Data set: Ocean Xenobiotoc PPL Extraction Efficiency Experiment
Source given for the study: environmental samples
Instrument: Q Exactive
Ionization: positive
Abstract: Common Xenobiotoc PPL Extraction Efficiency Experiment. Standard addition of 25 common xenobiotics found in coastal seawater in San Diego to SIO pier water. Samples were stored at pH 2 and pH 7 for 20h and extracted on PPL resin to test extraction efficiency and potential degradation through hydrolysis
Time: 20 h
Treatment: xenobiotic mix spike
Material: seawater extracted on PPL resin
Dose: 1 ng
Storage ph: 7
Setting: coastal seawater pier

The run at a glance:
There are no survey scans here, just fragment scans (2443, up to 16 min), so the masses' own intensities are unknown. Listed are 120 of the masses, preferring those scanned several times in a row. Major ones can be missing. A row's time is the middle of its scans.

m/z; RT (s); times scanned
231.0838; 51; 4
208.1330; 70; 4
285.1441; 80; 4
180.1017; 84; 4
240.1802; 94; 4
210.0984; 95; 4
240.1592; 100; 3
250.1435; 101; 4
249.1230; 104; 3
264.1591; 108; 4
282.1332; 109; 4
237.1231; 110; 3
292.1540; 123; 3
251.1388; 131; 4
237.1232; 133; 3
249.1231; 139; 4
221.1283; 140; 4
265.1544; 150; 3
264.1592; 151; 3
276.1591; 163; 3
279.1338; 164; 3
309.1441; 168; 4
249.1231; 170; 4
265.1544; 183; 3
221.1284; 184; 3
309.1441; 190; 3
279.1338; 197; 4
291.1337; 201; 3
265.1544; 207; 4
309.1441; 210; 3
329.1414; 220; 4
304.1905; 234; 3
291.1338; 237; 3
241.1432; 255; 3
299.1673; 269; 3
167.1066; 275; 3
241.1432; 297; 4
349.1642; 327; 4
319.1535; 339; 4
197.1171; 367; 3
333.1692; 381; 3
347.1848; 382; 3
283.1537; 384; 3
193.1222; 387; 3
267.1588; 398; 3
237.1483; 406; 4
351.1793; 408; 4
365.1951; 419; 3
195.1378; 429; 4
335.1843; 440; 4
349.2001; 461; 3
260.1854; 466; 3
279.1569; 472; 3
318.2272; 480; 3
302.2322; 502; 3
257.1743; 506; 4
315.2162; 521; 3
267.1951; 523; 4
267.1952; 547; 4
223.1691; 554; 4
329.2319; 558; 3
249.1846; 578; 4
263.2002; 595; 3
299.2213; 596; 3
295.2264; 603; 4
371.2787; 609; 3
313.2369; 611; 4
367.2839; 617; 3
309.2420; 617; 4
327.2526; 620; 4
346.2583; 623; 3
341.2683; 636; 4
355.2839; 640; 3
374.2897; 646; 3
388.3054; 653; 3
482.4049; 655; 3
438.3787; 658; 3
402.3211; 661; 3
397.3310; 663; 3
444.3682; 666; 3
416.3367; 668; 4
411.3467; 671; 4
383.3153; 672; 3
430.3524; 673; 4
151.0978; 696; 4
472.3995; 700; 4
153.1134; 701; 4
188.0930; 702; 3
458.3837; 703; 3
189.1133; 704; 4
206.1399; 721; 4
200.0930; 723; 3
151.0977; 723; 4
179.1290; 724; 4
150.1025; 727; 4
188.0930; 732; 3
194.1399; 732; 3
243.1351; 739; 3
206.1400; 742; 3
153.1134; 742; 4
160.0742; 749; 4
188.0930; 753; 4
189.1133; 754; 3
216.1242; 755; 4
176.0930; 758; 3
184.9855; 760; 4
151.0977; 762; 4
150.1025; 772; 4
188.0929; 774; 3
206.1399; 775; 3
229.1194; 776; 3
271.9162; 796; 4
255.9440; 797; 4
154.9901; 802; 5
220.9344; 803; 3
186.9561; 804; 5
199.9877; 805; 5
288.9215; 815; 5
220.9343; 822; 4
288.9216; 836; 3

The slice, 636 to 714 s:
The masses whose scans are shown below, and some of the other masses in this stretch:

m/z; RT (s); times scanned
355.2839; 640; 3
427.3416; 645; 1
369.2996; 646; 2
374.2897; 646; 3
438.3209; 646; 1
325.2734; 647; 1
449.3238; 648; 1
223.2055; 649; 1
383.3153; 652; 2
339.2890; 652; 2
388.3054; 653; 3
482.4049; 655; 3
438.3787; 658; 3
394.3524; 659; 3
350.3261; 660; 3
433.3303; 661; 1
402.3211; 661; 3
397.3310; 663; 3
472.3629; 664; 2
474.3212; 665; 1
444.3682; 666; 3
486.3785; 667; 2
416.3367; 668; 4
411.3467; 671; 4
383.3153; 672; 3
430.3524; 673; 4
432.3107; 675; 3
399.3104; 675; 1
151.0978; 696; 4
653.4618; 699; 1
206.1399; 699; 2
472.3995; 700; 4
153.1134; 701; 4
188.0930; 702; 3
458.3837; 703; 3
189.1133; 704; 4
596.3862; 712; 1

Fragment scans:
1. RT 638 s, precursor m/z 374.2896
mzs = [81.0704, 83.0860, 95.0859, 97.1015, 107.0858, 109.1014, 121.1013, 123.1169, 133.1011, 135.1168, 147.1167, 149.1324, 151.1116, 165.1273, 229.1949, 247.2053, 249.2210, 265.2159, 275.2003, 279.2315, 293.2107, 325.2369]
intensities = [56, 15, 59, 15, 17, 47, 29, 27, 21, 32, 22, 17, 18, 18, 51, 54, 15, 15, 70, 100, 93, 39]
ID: Ion C20H40NO5+, likely [M+NH4]+ of C20H36O5; structure open.
Assigned peaks:
  325.2369 C19H33O4+
  293.2107 C18H29O3+
  279.2315 C18H31O2+
  275.2003 C18H27O2+
  265.2159 C17H29O2+
  249.2210 C17H29O+
  247.2053 C17H27O+
  229.1949 C17H25+
  165.1273 C11H17O+
  151.1116 C10H15O+
  149.1324 C11H17+
  147.1167 C11H15+
  135.1168 C10H15+
  123.1169 C9H15+
  109.1014 C8H13+
  107.0858 C8H11+
  97.1015 C7H13+
  95.0859 C7H11+
  83.0860 C6H11+
  81.0704 C6H9+

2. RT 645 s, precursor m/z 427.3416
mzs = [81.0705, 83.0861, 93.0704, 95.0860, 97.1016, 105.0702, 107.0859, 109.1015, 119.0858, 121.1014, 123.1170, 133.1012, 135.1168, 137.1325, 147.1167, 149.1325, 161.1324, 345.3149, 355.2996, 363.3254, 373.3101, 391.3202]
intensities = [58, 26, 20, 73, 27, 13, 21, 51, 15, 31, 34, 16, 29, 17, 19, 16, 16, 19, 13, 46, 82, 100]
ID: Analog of 13,14-dihydro Prostaglandin F1-alpha (CCCCCC(O)CCC1C(O)CC(O)C1CCCCCCC(=O)O); mass difference +68.0626, +C5H8. So [M+H]+ of C25H46O5. The link is tentative.
Assigned peaks:
  391.3202 C25H43O3+ loss of 2 H2O
  373.3101 C25H41O2+ loss of 3 H2O
  355.2996 C25H39O+
  161.1324 C12H17+
  149.1325 C11H17+
  147.1167 C11H15+
  137.1325 C10H17+
  135.1168 C10H15+
  123.1170 C9H15+
  119.0858 C9H11+
  109.1015 C8H13+
  107.0859 C8H11+
  105.0702 C8H9+
  97.1016 C7H13+
  95.0860 C7H11+
  93.0704 C7H9+
  83.0861 C6H11+
  81.0705 C6H9+

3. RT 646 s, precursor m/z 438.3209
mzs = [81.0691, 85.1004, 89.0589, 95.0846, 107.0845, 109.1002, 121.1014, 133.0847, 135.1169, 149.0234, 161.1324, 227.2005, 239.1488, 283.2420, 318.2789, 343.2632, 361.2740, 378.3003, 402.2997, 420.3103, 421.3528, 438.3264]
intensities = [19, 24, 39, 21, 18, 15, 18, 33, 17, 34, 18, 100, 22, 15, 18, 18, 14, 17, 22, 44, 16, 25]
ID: Ion formula C25H44NO5+; adduct and structure open.
Assigned peaks:
  438.3264 C25H44NO5+ (precursor)
  420.3103 C25H42NO4+ loss of H2O
  378.3003 C23H40NO3+ loss of C2H4O2
  361.2740 C23H37O3+ loss of C2H7NO2
  343.2632 C23H35O2+
  318.2789 C21H36NO+ loss of C4H8O4
  227.2005 C14H27O2+
  161.1324 C12H17+
  149.0234 C8H5O3+
  135.1169 C10H15+
  85.1004 C6H13+
  81.0691 C6H9+

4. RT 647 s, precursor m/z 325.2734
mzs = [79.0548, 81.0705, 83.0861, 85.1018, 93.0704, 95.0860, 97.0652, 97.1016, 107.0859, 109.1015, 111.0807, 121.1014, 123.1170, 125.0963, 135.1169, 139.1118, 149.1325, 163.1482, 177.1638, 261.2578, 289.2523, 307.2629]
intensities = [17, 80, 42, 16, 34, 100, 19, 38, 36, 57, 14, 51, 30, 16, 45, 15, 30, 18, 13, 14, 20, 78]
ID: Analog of FA 20:2; mass difference +15.9949, +O. Ion C20H37O3+, neutral C20H36O3. Likely change: an extra oxygen (hydroxylated or oxidized form). The formula is firmer than the structure.
Assigned peaks:
  307.2629 C20H35O2+ loss of H2O
  289.2523 C20H33O+ loss of 2 H2O
  177.1638 C13H21+ loss of C7H16O3
  163.1482 C12H19+ loss of C8H18O3
  149.1325 C11H17+ loss of C9H20O3
  139.1118 C9H15O+ loss of C11H22O2
  135.1169 C10H15+ loss of C10H22O3
  125.0963 C8H13O+
  123.1170 C9H15+
  111.0807 C7H11O+
  109.1015 C8H13+
  107.0859 C8H11+
  97.1016 C7H13+
  97.0652 C6H9O+
  95.0860 C7H11+
  93.0704 C7H9+
  85.1018 C6H13+
  83.0861 C6H11+
  81.0705 C6H9+
  79.0548 C6H7+

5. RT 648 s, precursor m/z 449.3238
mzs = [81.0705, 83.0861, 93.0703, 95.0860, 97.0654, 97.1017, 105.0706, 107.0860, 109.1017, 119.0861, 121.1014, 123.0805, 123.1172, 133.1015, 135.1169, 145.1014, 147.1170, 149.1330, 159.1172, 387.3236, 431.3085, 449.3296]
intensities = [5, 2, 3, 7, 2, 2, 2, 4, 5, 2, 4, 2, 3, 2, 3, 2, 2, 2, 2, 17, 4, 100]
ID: Appears at about the same time as scan 2, and together they fit one molecule, C25H46O5, as [M+H]+ there and [M+Na]+ here. Without that clue: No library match. No formula scored well. Fragments with one fitting formula: 159.1172 C12H15+, 149.1330 C11H17+, 147.1170 C11H15+, 135.1169 C10H15+, 123.1172 C9H15+, 119.0861 C9H11+, 109.1017 C8H13+, 107.0860 C8H11+, 97.1017 C7H13+, 95.0860 C7H11+, 93.0703 C7H9+, 83.0861 C6H11+.

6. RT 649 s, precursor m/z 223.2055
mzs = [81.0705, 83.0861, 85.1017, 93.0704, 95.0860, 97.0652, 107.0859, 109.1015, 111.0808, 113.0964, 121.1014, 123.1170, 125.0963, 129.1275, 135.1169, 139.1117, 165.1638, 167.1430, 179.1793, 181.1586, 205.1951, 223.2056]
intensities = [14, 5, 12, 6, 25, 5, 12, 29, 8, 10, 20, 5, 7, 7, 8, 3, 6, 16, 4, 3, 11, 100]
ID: Ion formula C15H27O+; adduct and structure open. Possibly formed in the source.
Assigned peaks:
  223.2056 C15H27O+ (precursor)
  205.1951 C15H25+ loss of H2O
  181.1586 C12H21O+ loss of C3H6
  179.1793 C13H23+ loss of C2H4O
  167.1430 C11H19O+ loss of C4H8
  165.1638 C12H21+ loss of C3H6O
  139.1117 C9H15O+ loss of C6H12
  135.1169 C10H15+ loss of C5H12O
  129.1275 C8H17O+ loss of C7H10
  125.0963 C8H13O+ loss of C7H14
  123.1170 C9H15+ loss of C6H12O
  113.0964 C7H13O+ loss of C8H14
  111.0808 C7H11O+ loss of C8H16
  109.1015 C8H13+ loss of C7H14O
  107.0859 C8H11+ loss of C7H16O
  97.0652 C6H9O+ loss of C9H18
  95.0860 C7H11+ loss of C8H16O
  93.0704 C7H9+ loss of C8H18O
  85.1017 C6H13+ loss of C9H14O
  83.0861 C6H11+ loss of C9H16O
  81.0705 C6H9+ loss of C9H18O

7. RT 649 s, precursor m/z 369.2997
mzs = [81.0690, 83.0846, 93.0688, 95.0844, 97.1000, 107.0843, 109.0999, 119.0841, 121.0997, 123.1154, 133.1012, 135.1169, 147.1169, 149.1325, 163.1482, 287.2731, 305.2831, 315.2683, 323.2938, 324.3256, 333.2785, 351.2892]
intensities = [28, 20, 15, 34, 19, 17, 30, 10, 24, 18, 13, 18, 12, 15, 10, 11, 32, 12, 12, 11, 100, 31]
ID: Ion formula C22H41O4+; adduct and structure open.
Assigned peaks:
  351.2892 C22H39O3+ loss of H2O
  333.2785 C22H37O2+ loss of 2 H2O
  315.2683 C22H35O+ loss of 3 H2O
  287.2731 C21H35+
  163.1482 C12H19+
  149.1325 C11H17+
  147.1169 C11H15+
  135.1169 C10H15+
  81.0690 C6H9+

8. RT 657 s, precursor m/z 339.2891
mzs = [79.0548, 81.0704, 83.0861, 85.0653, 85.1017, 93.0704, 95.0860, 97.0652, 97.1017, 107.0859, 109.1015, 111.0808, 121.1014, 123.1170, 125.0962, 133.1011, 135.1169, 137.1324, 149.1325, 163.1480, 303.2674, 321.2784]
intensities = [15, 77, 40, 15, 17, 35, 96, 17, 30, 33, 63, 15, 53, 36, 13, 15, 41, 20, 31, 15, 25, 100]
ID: Ion formula C21H39O3+; adduct and structure open.
Assigned peaks:
  163.1480 C12H19+ loss of C9H20O3
  149.1325 C11H17+ loss of C10H22O3
  137.1324 C10H17+
  135.1169 C10H15+
  125.0962 C8H13O+
  123.1170 C9H15+
  111.0808 C7H11O+
  109.1015 C8H13+
  107.0859 C8H11+
  97.1017 C7H13+
  97.0652 C6H9O+
  95.0860 C7H11+
  93.0704 C7H9+
  85.1017 C6H13+
  85.0653 C5H9O+
  83.0861 C6H11+
  81.0704 C6H9+
  79.0548 C6H7+

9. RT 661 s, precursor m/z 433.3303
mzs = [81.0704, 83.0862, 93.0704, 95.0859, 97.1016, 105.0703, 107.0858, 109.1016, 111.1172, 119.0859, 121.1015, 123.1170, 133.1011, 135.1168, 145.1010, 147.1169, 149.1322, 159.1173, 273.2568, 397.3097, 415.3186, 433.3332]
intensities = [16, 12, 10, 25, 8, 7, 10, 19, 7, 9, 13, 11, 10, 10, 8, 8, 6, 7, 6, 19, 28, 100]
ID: Ion formula C27H45O4+; adduct and structure open.
Assigned peaks:
  433.3332 C27H45O4+ (precursor)
  397.3097 C27H41O2+ loss of 2 H2O
  159.1173 C12H15+
  149.1322 C11H17+
  147.1169 C11H15+
  135.1168 C10H15+
  123.1170 C9H15+
  119.0859 C9H11+
  111.1172 C8H15+
  109.1016 C8H13+
  107.0858 C8H11+
  105.0703 C8H9+
  97.1016 C7H13+
  95.0859 C7H11+
  93.0704 C7H9+
  83.0862 C6H11+
  81.0704 C6H9+

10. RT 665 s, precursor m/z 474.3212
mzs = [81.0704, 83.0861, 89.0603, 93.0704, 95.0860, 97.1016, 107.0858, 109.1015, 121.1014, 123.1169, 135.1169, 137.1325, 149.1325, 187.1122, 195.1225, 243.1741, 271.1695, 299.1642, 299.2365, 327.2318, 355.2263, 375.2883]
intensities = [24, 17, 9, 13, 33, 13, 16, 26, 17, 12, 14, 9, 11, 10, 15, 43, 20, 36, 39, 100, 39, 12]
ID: Ion formula probably C28H44NO5+.
Assigned peaks:
  327.2318 C22H31O2+ loss of C6H13NO3
  299.2365 C21H31O+ loss of C7H13NO4
  299.1642 C19H23O3+ loss of C9H21NO2
  271.1695 C18H23O2+
  243.1741 C17H23O+
  195.1225 C8H19O5+
  187.1122 C13H15O+
  149.1325 C11H17+
  137.1325 C10H17+
  135.1169 C10H15+
  123.1169 C9H15+
  109.1015 C8H13+
  107.0858 C8H11+
  97.1016 C7H13+
  95.0860 C7H11+
  93.0704 C7H9+
  83.0861 C6H11+
  81.0704 C6H9+

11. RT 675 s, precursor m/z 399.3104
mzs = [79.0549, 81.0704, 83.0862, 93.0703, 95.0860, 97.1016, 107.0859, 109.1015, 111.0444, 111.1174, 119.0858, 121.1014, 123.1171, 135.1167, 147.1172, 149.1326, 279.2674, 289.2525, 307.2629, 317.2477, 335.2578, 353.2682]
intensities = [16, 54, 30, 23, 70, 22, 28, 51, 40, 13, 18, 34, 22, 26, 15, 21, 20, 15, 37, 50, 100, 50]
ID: Ion C23H43O5+, likely [M+H]+ of C23H42O5; structure open.
Candidates for C23H42O5 [M+H]+, with the chance of each:
  CCCCCCCCCCCCCCCC1(OC)C=CC(CC(=O)OC)OO1 (43%)
  other (57%)
Assigned peaks:
  353.2682 C21H37O4+ loss of C2H6O
  335.2578 C21H35O3+
  317.2477 C21H33O2+
  307.2629 C20H35O2+ loss of C3H8O3
  289.2525 C20H33O+
  149.1326 C11H17+
  147.1172 C11H15+
  135.1167 C10H15+
  123.1171 C9H15+
  119.0858 C9H11+
  111.1174 C8H15+
  111.0444 C6H7O2+
  109.1015 C8H13+
  107.0859 C8H11+
  97.1016 C7H13+
  95.0860 C7H11+
  93.0703 C7H9+
  83.0862 C6H11+
  81.0704 C6H9+
  79.0549 C6H7+

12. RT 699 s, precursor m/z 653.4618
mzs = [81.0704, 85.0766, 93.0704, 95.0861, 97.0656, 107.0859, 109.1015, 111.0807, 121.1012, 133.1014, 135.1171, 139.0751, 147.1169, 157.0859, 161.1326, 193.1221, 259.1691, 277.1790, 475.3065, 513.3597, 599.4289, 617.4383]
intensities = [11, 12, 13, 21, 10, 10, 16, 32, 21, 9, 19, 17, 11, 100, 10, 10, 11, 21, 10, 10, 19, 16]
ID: Ion C37H65O9+, likely [M+H]+ of C37H64O9; structure open.
Candidates for C37H64O9 [M+H]+, with the chance of each:
  CCC1(O)OC(C2CC(C)C(C3(CC)CCC(C4(C)CCC5(CC(O)C(C)C(C(C)C(CO)C(C)C=O)O5)O4)O3)O2)C(C)CC1C (13%)
  CCC1(O)OC(C2COC(C3(CC)CCC(C4(C)CCC5(CC(O)C(C)C(C(C)C(CO)C(C)C=O)O5)O4)O3)C2C)C(C)CC1C (5%)
  other (82%)
Assigned peaks:
  259.1691 C17H23O2+
  193.1221 C12H17O2+
  161.1326 C12H17+
  157.0859 C8H13O3+
  147.1169 C11H15+
  139.0751 C8H11O2+
  135.1171 C10H15+
  111.0807 C7H11O+
  109.1015 C8H13+
  107.0859 C8H11+
  97.0656 C6H9O+
  95.0861 C7H11+
  93.0704 C7H9+
  81.0704 C6H9+

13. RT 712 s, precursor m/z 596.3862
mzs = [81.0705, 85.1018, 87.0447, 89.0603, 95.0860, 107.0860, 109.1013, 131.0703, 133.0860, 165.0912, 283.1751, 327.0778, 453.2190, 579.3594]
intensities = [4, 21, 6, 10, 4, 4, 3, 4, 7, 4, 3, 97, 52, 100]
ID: Ion C36H55NO4P+, likely [M+NH4]+ of C36H51O4P; structure open.
Assigned peaks:
  579.3594 C36H52O4P+ loss of NH3
  453.2190 C27H34O4P+ loss of C9H21N
  327.0778 C18H16O4P+
  95.0860 C7H11+
  85.1018 C6H13+
  81.0705 C6H9+

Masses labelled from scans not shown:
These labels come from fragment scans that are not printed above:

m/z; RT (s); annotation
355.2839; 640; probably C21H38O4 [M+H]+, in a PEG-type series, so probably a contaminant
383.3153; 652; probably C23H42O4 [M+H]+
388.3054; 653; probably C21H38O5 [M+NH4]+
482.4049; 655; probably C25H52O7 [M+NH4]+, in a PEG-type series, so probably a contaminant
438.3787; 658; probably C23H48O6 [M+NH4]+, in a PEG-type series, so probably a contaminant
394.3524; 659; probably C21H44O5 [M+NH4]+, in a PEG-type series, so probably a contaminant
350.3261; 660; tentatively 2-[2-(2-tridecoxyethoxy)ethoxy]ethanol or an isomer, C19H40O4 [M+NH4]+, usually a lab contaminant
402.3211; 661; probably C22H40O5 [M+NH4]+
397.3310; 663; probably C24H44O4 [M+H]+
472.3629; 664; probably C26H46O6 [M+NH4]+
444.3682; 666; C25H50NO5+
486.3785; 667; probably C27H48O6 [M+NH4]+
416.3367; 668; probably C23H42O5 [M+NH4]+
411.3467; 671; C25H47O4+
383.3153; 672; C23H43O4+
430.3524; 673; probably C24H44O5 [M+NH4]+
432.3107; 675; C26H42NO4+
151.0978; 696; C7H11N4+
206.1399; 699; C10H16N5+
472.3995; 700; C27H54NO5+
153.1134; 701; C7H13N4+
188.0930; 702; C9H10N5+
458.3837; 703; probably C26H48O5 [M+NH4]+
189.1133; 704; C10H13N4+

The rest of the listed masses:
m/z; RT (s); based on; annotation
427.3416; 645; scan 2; probably C25H46O5 [M+H]+
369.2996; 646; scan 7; C22H41O4+
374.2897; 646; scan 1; probably C20H36O5 [M+NH4]+
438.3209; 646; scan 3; C25H44NO5+
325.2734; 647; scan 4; C20H37O3+
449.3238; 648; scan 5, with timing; probably [M+Na]+ of the molecule that gives 427.3416 (C25H46O5)
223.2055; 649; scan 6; C15H27O+, in a PEG-type series, so probably a contaminant
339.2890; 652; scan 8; C21H39O3+
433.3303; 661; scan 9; C27H45O4+
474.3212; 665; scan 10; tentatively C28H44NO5+
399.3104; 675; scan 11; probably C23H42O5 [M+H]+, in a PEG-type series, so probably a contaminant
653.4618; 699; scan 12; probably C37H64O9 [M+H]+
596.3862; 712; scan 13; probably C36H51O4P [M+NH4]+

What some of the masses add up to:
- At 645 s, 2 masses probably come from one molecule, C25H46O5: 427.3416 [M+H]+ and 449.3238 [M+Na]+.